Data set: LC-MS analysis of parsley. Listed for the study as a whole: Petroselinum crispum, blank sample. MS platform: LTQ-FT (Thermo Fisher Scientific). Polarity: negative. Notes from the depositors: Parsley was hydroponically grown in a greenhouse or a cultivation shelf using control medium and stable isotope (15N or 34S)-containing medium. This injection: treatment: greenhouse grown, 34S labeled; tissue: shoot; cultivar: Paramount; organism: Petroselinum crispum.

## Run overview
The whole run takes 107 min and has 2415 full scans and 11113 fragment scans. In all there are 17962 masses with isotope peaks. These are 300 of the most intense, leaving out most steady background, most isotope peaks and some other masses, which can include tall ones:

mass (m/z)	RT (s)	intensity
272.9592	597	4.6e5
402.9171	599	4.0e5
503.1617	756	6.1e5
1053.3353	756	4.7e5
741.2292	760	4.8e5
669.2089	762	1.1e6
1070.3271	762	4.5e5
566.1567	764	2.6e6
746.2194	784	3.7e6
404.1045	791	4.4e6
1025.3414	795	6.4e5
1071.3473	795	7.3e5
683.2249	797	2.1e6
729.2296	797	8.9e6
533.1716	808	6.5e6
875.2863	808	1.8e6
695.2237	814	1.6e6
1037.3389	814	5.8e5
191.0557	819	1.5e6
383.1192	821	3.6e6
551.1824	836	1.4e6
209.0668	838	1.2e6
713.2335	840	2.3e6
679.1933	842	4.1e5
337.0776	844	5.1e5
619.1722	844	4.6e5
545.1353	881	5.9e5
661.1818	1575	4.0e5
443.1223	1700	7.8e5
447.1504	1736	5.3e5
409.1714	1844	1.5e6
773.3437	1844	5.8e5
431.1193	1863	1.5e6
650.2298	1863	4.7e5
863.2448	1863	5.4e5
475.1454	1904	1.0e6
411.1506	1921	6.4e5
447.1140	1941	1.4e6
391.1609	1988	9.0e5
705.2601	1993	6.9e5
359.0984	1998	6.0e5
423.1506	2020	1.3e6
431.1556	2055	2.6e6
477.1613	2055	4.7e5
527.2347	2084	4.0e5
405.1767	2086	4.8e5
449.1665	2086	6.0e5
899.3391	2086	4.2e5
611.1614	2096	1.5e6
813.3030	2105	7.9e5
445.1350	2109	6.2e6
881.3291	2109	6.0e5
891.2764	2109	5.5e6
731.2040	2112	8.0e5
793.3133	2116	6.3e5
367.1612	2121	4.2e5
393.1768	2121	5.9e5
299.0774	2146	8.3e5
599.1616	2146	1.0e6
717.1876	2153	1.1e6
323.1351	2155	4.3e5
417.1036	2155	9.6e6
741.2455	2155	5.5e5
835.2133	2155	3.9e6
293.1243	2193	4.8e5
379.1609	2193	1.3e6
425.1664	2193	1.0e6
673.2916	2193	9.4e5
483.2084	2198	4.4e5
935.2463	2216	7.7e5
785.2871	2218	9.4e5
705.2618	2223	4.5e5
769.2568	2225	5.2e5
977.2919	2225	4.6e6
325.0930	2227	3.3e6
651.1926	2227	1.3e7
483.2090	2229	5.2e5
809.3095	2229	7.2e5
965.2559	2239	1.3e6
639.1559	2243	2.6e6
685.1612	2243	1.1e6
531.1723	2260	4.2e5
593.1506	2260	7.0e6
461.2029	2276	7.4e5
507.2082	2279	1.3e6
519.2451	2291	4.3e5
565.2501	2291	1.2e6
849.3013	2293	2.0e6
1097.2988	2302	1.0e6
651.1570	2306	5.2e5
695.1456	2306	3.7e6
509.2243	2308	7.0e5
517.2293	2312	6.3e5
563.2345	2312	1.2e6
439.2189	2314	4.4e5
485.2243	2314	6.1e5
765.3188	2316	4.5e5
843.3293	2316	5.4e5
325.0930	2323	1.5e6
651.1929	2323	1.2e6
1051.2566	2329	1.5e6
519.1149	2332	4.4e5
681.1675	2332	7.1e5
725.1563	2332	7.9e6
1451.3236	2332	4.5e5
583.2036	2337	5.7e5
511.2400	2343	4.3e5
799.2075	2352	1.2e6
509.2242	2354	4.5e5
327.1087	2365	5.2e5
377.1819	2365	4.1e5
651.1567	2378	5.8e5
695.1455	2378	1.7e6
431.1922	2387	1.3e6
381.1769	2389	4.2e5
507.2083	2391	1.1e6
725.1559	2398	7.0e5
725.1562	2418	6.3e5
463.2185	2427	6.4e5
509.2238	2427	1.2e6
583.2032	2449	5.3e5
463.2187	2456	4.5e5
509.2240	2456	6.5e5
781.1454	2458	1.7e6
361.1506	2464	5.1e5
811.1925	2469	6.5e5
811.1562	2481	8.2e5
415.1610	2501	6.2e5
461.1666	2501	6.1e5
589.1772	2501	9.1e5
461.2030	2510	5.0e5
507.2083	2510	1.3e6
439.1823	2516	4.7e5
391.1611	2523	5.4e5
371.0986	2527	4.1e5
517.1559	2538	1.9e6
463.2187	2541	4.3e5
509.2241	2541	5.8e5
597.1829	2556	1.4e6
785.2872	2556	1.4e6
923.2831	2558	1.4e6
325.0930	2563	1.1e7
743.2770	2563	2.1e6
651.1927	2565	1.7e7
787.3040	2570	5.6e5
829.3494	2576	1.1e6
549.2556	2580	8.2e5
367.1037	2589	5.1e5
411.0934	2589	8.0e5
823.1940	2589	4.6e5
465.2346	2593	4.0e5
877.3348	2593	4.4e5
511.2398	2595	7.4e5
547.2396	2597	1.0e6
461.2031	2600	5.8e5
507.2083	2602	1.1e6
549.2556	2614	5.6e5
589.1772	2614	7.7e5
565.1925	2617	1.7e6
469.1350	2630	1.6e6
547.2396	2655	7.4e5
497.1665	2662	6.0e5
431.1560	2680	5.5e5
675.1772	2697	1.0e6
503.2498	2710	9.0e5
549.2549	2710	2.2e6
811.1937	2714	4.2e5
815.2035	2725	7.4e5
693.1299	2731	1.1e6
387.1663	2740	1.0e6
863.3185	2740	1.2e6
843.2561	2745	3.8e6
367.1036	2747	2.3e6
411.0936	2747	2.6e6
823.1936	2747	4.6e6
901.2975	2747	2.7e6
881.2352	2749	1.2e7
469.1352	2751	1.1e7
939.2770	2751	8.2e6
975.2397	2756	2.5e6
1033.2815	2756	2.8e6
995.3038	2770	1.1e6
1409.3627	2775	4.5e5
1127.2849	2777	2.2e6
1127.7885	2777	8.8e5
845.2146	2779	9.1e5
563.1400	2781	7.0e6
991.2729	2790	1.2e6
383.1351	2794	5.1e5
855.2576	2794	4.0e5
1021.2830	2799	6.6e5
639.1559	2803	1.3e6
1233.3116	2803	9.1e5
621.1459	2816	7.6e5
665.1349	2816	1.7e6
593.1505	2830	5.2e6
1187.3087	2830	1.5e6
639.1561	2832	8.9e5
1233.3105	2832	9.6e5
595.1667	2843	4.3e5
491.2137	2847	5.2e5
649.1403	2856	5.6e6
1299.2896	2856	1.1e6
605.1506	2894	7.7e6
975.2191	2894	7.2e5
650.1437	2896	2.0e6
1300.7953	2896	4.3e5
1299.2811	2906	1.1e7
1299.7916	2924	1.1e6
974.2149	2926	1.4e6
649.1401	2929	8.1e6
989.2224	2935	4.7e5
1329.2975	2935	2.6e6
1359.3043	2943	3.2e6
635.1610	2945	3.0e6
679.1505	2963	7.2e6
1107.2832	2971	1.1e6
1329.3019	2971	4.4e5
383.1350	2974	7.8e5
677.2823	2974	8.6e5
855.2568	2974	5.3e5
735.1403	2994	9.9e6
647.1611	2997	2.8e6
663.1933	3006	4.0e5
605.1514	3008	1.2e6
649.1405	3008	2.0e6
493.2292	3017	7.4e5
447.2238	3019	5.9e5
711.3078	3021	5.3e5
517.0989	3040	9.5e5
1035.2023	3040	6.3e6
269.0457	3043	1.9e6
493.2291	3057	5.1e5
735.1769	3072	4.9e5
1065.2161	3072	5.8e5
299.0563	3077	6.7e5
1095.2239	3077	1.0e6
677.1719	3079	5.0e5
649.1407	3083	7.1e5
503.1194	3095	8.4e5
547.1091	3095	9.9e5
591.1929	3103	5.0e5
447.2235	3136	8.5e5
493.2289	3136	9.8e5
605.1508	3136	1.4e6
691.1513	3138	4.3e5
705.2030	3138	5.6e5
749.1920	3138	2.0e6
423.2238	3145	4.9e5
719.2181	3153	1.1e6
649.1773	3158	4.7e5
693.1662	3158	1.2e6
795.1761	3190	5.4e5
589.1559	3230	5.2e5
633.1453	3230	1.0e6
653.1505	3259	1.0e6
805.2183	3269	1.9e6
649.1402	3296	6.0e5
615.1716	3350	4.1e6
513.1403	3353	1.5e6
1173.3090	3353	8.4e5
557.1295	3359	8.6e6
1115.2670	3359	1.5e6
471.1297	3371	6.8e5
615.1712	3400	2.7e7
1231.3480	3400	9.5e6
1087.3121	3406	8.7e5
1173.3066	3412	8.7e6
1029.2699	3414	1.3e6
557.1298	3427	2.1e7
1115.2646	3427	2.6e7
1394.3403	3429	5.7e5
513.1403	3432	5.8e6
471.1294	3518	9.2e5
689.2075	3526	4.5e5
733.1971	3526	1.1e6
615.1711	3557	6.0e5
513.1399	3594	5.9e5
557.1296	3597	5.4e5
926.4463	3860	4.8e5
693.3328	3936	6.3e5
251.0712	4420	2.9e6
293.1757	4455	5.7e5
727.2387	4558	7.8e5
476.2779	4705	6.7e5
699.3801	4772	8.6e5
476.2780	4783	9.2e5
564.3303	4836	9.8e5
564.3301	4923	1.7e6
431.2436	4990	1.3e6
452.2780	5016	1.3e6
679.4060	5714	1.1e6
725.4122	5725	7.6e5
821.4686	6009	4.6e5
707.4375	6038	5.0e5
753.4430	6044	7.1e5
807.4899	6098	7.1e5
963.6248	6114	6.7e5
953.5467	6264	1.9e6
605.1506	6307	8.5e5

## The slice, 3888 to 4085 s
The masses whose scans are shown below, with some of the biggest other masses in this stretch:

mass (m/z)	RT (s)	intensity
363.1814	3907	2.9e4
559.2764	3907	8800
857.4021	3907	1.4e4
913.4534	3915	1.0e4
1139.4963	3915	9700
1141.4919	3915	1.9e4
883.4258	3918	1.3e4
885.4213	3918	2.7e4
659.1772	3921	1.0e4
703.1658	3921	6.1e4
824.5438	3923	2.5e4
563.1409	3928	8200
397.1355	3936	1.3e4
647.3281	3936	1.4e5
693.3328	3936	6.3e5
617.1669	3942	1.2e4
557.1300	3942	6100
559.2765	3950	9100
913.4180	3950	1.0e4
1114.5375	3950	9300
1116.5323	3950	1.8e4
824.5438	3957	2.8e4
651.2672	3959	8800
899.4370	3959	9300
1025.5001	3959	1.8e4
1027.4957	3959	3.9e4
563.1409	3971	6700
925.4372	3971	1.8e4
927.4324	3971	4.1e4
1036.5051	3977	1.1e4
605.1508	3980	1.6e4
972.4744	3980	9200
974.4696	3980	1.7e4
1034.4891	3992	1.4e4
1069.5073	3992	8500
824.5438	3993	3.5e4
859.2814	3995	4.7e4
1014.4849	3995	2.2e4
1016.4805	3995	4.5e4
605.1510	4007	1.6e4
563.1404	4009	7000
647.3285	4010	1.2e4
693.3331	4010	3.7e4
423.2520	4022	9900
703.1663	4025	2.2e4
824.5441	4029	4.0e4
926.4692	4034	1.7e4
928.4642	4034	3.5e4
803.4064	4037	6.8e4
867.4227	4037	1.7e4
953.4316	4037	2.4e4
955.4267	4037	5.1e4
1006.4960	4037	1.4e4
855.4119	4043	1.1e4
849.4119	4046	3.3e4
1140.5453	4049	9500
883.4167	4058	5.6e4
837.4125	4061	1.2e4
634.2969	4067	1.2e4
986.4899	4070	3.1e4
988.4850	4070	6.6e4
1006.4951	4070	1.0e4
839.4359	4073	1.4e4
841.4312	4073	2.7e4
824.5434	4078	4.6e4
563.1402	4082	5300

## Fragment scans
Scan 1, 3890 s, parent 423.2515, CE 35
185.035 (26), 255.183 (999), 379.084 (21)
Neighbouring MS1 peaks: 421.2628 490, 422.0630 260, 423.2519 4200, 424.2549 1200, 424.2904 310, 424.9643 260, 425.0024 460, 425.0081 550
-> Unassigned.

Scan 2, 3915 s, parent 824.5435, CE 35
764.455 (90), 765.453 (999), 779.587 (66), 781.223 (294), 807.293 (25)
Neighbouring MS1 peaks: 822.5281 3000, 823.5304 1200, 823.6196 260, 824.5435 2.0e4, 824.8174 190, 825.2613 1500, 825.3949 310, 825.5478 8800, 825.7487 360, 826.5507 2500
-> Ion formula probably C45H79NO10P-.

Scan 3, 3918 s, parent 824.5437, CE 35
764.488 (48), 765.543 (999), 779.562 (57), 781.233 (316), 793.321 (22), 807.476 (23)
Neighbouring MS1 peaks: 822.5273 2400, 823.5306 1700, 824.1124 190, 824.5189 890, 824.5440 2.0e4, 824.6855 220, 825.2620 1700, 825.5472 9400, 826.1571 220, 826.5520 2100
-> Ion formula probably C45H79NO10P-. Confidence 0.69.
Annotated peaks: 765.543 = C44H78O8P- loss of CHNO2; 764.488 = C42H71NO9P- loss of C3H8O

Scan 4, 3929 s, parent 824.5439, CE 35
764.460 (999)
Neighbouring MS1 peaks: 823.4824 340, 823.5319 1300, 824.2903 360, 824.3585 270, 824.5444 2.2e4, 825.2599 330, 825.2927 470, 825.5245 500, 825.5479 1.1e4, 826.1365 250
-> Ion formula probably C45H79NO10P-. This scan alone may not settle the call.

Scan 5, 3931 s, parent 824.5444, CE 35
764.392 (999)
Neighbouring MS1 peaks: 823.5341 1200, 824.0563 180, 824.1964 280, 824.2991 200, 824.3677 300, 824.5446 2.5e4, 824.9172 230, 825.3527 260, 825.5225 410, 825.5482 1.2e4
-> Ion formula probably C45H79NO10P-. Much of the strong signal is not assigned to this ion.

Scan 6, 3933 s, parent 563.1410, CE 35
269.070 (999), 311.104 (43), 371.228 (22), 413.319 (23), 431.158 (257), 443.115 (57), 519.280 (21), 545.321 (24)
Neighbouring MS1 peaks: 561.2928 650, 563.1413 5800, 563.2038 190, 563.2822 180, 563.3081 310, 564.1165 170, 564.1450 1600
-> Ion formula C26H27O14-; adduct and structure open. This scan alone may not settle the call. Much of the strong signal is not assigned to this ion.

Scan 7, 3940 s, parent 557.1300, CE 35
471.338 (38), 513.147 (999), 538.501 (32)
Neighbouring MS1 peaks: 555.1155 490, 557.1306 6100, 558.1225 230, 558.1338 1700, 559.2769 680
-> Ranked ion formulas (unconfirmed): C19H31N2O13P2- 0.14.

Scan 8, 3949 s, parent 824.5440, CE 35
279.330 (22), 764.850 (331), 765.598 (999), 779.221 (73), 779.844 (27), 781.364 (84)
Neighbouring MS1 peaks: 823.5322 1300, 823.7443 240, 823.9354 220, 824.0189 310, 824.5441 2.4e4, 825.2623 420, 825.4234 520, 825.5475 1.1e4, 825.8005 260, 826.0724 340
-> Ion formula probably C45H79NO10P-. Much of the strong signal is not assigned to this ion.

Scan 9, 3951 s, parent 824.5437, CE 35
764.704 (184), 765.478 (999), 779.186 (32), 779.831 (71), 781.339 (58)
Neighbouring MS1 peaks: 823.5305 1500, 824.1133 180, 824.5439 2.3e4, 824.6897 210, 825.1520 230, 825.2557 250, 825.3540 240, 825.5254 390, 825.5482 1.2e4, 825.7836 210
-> Ion formula probably C45H79NO10P-.

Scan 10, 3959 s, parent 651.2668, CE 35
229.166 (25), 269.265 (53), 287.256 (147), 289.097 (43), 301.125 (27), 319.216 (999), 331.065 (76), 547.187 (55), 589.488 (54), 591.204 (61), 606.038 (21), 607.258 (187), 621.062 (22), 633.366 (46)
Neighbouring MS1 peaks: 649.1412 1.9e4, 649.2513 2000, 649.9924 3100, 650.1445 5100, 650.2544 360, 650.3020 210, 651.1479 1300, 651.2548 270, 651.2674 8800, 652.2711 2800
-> Ion formula probably C32H43O14-. This scan alone may not settle the call. Much of the strong signal is not assigned to this ion.

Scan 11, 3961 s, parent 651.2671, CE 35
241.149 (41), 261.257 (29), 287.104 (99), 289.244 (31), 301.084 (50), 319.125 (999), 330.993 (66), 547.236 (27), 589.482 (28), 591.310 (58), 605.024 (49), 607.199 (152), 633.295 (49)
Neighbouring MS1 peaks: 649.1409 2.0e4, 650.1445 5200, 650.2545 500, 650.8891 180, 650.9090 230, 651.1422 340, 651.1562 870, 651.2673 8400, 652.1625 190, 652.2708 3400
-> Ion formula probably C32H43O14-. This scan alone may not settle the call. Confidence 0.78.
Annotated peaks: 330.993 = C11H7O12-; 319.125 = C10H23O11-

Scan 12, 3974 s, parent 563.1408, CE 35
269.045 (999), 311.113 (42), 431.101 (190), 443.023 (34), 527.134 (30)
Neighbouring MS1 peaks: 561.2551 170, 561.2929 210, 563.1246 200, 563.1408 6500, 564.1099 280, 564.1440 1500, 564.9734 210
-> Likely formula C26H28O14 ([M-H]-, ion C26H27O14-). This scan alone may not settle the call. Confidence 0.77.
Annotated peaks: 311.113 = C15H19O7-; 269.045 = C15H9O5-
Candidates for C26H28O14 [M-H]-, with the chance of each: Apiin, O=c1cc(-c2ccc(O)cc2)oc2cc(OC3OC(CO)C(O)C(O)C3OC3OCC(O)(CO)C3O)cc(O)c12 (19%); O=c1cc(-c2ccc(O)cc2)oc2cc(OC3OC(CO)C(OC4OCC(O)(CO)C4O)C(O)C3O)cc(O)c12 (3%); O=c1cc(-c2ccc(OC3OC(CO)C(OC4OC(CO)C(O)C4O)C(O)C3O)cc2)oc2cc(O)cc(O)c12 (3%); lucidin 3-O-beta-primveroside, O=C1c2ccccc2C(=O)c2c1cc(OC1OC(COC3OCC(O)C(O)C3O)C(O)C(O)C1O)c(CO)c2O (3%); not listed (72%)

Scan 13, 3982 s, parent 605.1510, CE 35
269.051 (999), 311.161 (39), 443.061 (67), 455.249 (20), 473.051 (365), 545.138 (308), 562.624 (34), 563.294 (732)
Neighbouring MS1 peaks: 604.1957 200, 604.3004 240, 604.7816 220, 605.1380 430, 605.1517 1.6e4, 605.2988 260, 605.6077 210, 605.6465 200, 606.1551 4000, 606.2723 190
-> Ion formula probably C28H29O15-. Confidence 0.62.
Annotated peaks: 473.051 = C25H13O10-; 443.061 = C21H15O11- loss of C7H14O4; 269.051 = C8H13O10-
Candidates for C28H30O15 [M-H]-, with the chance of each: CC(=O)OC1C(Oc2cc(O)c3c(=O)cc(-c4ccc(O)cc4)oc3c2)OC(COC2OCC(O)(CO)C2O)C(O)C1O (5%); CC(=O)OCC1OC(Oc2cc3c(c(O)c2C)C(=O)c2ccc(O)cc2C3=O)C(OC2OCC(O)C(O)C2O)C(O)C1O (5%); 6''-Acetylapiin, CC(=O)OCC1OC(Oc2cc(O)c3c(=O)cc(-c4ccc(O)cc4)oc3c2)C(OC2OCC(O)(CO)C2O)C(O)C1O (4%); not listed (86%)

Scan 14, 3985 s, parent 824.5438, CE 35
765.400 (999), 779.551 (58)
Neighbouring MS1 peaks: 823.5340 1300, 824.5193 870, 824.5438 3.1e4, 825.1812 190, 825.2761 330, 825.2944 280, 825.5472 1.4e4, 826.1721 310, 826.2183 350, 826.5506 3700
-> Ion formula probably C45H79NO10P-. Much of the strong signal is not assigned to this ion.

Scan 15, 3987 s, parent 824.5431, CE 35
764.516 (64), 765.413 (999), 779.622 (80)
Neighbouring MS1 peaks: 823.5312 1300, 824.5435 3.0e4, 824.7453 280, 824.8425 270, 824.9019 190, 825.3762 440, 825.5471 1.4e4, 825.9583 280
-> Ion formula probably C45H79NO10P-. Much of the strong signal is not assigned to this ion.

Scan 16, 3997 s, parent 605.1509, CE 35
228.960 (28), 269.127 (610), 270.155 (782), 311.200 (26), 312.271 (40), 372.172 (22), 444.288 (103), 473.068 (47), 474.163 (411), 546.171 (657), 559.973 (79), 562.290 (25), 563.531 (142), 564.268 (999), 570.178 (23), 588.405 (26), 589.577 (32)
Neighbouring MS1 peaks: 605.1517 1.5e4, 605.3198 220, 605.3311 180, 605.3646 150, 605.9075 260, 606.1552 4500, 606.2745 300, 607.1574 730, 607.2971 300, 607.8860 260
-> Ion formula probably C28H29O15-. This scan alone may not settle the call. Much of the strong signal is not assigned to this ion.

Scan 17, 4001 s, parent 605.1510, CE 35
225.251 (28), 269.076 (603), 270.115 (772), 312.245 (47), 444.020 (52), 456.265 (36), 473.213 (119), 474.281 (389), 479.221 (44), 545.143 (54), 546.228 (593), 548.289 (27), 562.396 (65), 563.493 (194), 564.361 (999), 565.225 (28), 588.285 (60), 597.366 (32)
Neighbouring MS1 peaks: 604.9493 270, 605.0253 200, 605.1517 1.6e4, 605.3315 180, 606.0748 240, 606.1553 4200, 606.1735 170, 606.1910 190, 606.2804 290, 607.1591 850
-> Ion formula probably C28H29O15-. Much of the strong signal is not assigned to this ion.

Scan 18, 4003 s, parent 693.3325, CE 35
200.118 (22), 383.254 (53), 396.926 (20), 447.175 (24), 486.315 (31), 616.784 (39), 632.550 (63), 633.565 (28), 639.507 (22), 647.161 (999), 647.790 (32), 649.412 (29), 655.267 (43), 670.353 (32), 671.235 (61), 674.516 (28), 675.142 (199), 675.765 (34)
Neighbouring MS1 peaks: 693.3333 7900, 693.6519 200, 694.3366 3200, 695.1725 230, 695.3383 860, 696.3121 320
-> Ion formula probably C32H53O16-. This scan alone may not settle the call. Much of the strong signal is not assigned to this ion.

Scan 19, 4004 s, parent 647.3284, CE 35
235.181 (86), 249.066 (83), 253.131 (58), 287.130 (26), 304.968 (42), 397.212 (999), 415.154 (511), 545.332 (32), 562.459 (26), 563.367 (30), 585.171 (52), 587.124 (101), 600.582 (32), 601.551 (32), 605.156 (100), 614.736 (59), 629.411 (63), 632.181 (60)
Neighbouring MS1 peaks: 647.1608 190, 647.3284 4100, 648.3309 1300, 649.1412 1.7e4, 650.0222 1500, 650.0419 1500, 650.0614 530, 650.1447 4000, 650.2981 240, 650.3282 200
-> Ion formula probably C31H51O14-. This ion alone may not settle the call. Much of the strong signal is not assigned to this ion.

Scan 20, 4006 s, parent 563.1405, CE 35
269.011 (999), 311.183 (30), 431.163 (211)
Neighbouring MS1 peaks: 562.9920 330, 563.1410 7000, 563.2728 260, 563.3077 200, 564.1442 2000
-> Ion formula probably C26H27O14-. This scan alone may not settle the call.

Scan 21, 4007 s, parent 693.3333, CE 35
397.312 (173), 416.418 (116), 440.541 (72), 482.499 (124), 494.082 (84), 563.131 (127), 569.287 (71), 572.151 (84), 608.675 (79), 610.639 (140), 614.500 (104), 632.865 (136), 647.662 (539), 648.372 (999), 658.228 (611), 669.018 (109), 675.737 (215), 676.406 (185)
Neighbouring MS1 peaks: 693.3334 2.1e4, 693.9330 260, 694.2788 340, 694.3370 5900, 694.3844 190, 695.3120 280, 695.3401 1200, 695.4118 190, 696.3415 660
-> Ion formula probably C32H53O16-. This scan alone may not settle the call. Much of the strong signal is not assigned to this ion.

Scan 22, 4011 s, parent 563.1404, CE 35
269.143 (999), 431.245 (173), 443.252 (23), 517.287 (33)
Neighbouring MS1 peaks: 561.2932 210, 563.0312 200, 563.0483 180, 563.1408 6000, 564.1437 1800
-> Ion formula C26H27O14-; adduct and structure open. This scan alone may not settle the call. Much of the strong signal is not assigned to this ion.

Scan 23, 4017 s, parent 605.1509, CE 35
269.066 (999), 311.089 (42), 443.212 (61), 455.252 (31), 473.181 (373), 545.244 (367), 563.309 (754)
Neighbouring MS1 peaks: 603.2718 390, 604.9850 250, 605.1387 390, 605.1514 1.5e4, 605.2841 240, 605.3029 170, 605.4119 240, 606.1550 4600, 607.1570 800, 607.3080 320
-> Ion formula C28H29O15-; adduct and structure open. Confidence 0.95.
Annotated peaks: 473.181 = C25H29O9- loss of C3O6; 269.066 = C12H13O7-

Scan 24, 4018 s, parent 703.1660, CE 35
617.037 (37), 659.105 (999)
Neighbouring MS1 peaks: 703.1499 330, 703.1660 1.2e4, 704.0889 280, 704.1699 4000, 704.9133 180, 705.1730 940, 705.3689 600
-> Ranked ion formulas (unconfirmed): C28H35N2O17S- 0.47.

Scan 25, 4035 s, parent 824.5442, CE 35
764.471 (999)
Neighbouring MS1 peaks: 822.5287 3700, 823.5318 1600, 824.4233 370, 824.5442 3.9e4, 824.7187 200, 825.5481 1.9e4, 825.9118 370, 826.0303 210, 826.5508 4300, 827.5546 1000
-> Ion formula probably C45H79NO10P-. This scan alone may not settle the call. Much of the strong signal is not assigned to this ion.

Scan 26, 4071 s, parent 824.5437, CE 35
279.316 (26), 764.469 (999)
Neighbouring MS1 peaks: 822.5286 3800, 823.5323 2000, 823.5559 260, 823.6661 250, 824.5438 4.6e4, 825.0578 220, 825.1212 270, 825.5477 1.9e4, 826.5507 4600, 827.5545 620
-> Ion formula probably C45H79NO10P-. This scan alone may not settle the call.

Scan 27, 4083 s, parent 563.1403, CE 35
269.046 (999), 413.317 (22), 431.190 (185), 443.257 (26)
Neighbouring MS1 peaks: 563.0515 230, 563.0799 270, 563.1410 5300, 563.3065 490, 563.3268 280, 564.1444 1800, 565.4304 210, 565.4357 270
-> Likely formula C26H28O14 ([M-H]-, ion C26H27O14-). Confidence 0.95.
Annotated peaks: 269.046 = C15H9O5-

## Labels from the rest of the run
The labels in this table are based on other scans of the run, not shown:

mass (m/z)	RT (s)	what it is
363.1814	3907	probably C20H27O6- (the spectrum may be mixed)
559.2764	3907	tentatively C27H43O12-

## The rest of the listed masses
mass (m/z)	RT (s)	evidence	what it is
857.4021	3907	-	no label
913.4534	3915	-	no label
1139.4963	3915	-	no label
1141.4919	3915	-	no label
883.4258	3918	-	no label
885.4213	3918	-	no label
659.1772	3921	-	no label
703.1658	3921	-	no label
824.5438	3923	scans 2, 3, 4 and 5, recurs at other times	tentatively C45H79NO10P- (perhaps background, or a peak's tail)
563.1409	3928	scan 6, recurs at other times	probably C26H27O14- (the spectrum may be mixed) (perhaps background, or a peak's tail)
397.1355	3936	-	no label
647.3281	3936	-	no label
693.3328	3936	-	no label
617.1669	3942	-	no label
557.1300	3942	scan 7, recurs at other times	no label (perhaps background, or a peak's tail)
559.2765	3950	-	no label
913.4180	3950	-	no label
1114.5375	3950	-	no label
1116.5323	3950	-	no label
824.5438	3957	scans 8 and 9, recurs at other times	tentatively C45H79NO10P- (the spectrum may be mixed) (perhaps background, or a peak's tail)
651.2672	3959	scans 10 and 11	tentatively C32H43O14- (the spectrum may be mixed)
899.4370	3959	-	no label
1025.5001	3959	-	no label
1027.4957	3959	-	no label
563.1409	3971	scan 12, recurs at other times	probably C26H28O14 [M-H]- (perhaps background, or a peak's tail)
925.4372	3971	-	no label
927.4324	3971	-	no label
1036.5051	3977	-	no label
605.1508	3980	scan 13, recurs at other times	tentatively C28H29O15- (perhaps background, or a peak's tail)
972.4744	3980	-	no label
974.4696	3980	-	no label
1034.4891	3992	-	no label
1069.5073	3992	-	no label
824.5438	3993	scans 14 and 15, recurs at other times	tentatively C45H79NO10P- (the spectrum may be mixed) (perhaps background, or a peak's tail)
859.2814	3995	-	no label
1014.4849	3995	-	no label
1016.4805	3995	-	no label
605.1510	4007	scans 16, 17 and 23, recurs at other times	tentatively C28H29O15- (the spectrum may be mixed) (perhaps background, or a peak's tail)
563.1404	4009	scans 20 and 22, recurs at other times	tentatively C26H27O14- (perhaps background, or a peak's tail)
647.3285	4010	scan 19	tentatively C31H51O14- (the spectrum may be mixed)
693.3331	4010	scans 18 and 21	tentatively C32H53O16- (the spectrum may be mixed)
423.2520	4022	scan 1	no label
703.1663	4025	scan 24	no label
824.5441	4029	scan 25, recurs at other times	tentatively C45H79NO10P- (the spectrum may be mixed) (perhaps background, or a peak's tail)
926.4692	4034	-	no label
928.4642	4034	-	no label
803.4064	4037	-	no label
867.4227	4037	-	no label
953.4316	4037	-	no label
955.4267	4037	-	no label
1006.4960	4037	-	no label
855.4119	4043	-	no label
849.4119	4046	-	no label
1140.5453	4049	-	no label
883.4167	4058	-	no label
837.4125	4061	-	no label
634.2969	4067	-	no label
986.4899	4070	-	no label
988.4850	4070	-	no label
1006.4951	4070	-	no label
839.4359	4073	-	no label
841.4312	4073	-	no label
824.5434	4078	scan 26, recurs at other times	tentatively C45H79NO10P- (perhaps background, or a peak's tail)
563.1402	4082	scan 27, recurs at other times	probably C26H28O14 [M-H]- (perhaps background, or a peak's tail)